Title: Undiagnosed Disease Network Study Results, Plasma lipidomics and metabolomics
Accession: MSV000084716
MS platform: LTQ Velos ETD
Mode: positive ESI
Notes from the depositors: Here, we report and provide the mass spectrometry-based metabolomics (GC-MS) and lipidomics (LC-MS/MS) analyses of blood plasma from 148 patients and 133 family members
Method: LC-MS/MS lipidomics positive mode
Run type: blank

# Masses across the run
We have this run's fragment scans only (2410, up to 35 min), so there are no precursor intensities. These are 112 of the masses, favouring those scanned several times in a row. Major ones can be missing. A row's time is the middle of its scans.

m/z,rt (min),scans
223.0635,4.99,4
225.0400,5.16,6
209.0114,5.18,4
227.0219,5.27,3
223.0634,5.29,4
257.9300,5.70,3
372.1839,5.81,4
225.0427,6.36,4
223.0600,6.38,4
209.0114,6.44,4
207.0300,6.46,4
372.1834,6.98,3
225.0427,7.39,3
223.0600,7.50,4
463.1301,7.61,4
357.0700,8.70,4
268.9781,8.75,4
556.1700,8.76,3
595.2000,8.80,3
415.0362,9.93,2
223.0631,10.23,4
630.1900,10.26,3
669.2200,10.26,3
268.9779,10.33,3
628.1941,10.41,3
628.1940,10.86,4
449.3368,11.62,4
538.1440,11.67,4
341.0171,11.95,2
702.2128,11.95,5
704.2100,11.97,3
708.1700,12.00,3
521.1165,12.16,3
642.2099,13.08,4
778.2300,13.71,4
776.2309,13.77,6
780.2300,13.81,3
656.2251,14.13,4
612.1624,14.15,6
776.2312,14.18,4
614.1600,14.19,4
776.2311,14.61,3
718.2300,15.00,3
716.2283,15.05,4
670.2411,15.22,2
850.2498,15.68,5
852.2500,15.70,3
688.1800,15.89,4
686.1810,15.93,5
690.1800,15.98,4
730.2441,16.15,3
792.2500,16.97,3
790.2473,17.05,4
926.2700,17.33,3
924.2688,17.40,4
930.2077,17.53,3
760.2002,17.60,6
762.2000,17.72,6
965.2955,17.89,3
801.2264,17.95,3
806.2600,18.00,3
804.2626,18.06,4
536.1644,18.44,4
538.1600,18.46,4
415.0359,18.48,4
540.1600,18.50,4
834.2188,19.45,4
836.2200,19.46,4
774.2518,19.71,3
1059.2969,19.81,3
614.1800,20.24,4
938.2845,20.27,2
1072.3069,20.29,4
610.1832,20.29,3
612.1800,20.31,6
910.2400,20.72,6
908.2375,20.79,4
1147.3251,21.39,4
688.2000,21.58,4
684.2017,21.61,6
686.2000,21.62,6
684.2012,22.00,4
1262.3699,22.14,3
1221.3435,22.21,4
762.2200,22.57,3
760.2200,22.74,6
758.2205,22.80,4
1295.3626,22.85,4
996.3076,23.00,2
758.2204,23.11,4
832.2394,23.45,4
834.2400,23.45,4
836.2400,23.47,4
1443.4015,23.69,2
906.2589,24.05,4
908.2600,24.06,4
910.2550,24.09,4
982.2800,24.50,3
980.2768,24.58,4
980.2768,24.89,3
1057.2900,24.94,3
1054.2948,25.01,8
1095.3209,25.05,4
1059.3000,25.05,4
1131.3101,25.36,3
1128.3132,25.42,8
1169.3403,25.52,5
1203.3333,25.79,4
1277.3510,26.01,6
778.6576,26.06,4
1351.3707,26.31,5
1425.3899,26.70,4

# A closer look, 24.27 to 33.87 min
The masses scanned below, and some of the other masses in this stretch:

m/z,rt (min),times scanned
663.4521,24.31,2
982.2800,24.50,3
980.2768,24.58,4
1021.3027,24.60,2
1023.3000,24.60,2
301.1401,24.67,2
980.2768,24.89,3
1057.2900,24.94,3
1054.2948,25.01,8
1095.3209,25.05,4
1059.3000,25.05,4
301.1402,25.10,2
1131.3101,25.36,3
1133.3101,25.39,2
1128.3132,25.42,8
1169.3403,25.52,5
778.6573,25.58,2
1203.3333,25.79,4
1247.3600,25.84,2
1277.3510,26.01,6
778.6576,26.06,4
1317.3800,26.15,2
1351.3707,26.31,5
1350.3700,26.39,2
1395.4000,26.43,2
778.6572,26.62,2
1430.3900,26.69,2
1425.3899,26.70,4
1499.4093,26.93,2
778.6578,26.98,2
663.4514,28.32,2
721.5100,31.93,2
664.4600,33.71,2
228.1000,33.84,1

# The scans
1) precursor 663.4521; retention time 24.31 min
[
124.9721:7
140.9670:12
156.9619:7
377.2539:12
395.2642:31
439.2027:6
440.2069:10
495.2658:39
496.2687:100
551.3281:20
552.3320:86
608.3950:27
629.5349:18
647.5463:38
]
Ion formula probably C42H64O4P+. Much of the strong signal is not assigned to this ion.

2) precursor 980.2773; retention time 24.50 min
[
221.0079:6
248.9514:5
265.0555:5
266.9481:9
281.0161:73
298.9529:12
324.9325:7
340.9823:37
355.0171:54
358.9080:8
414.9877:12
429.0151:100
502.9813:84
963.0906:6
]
C45H51NNaO22+; most likely C45H51NO22 as [M+Na]+. No structure assigned. This scan alone may not settle the call.
Peak assignments:
- 265.0555: C9H13O9+

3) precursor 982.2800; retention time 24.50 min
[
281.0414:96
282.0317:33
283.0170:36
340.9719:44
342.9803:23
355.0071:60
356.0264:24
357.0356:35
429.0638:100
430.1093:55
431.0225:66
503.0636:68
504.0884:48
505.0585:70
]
Ion formula probably C43H52NO25+.
Peak assignments:
- 283.0170: C7H9NO11+•
- 356.0264: C13H10NO11+
- 430.1093: C28H16NO4+
- 431.0225: C19H11O12+

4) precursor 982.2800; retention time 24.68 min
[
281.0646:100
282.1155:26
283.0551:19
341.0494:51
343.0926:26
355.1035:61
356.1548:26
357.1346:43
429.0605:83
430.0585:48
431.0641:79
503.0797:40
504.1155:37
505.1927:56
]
Ion formula probably C43H52NO25+. This scan alone may not settle the call.
Peak assignments:
- 281.0646: C13H13O7+
- 341.0494: C14H13O10+
- 355.1035: C16H19O9+
- 356.1548: C13H26NO10+
- 357.1346: C20H21O6+
- 429.0605: C24H13O8+
- 504.1155: C23H22NO12+

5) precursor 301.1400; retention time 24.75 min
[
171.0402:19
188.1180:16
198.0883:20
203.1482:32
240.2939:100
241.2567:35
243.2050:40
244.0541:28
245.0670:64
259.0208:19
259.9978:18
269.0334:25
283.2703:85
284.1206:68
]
Ion formula probably C16H22NaO4+. This scan alone may not settle the call.

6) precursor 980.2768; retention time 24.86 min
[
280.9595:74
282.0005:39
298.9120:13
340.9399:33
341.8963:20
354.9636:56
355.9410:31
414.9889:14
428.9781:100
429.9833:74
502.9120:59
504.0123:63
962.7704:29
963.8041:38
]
C45H51NNaO22+; most likely C45H51NO22 as [M+Na]+. No structure assigned. This scan alone may not settle the call.

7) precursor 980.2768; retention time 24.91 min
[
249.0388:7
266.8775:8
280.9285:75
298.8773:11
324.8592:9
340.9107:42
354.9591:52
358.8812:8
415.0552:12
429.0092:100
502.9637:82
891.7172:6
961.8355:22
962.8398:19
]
Reads as siloxane background ion. This scan alone may not settle the call.

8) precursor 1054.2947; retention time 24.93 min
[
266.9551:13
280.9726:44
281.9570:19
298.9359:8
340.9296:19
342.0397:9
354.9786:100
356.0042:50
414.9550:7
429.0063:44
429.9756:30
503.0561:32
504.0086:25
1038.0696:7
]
Reads as siloxane background ion. This scan alone may not settle the call.

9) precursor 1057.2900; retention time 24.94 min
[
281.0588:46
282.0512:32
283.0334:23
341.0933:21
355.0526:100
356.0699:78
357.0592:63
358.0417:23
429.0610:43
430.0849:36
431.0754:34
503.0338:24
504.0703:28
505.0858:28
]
Reads as siloxane background ion. This scan alone may not settle the call.

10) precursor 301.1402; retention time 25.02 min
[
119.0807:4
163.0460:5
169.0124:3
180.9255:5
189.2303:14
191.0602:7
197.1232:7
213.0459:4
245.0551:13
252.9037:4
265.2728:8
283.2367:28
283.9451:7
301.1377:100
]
Low-mass fragments fit 119.0807 C4H11N2O2+.

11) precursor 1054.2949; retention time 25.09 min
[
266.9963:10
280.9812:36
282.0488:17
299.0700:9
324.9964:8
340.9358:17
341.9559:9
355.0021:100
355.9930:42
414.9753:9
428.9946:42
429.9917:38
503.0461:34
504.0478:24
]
Reads as siloxane background ion. This scan alone may not settle the call.

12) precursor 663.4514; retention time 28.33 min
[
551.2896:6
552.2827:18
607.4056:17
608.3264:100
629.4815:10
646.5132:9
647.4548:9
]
Composition C42H64O4P+; not identified further. This scan alone may not settle the call. Much of the strong signal is not assigned to this ion.

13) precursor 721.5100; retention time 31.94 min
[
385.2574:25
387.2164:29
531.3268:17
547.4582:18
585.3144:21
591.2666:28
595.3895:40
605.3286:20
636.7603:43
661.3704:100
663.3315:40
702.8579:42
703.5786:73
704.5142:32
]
No annotation.

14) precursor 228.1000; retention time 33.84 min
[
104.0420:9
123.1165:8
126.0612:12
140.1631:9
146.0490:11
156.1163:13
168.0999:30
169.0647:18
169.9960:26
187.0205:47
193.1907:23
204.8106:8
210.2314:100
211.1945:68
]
No annotation.

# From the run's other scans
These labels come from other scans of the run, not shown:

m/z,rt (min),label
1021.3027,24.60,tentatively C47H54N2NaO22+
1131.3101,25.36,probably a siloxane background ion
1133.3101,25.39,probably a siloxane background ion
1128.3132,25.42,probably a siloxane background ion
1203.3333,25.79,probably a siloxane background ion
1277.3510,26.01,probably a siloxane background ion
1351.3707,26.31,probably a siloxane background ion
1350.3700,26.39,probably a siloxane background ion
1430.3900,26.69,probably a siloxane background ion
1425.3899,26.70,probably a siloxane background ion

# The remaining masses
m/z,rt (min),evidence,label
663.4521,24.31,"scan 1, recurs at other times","tentatively C42H64O4P+ (the spectrum may be mixed) (perhaps background, or a peak's tail)"
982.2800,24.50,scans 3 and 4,tentatively C43H52NO25+
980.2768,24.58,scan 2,probably C45H51NO22 [M+Na]+
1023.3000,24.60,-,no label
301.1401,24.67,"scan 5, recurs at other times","tentatively C16H22NaO4+ (perhaps background, or a peak's tail)"
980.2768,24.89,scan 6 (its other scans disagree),probably C45H51NO22 [M+Na]+
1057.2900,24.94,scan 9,probably a siloxane background ion
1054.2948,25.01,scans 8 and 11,probably a siloxane background ion
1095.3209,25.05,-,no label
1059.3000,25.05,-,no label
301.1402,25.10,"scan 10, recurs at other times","no label (perhaps background, or a peak's tail)"
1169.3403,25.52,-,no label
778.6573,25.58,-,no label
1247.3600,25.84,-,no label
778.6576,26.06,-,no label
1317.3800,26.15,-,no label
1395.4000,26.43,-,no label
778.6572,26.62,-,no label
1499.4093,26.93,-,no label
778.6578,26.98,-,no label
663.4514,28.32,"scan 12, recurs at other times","probably C42H64O4P+ (the spectrum may be mixed) (perhaps background, or a peak's tail)"
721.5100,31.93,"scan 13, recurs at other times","no label (perhaps background, or a peak's tail)"
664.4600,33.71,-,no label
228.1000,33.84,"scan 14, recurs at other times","no label (perhaps background, or a peak's tail)"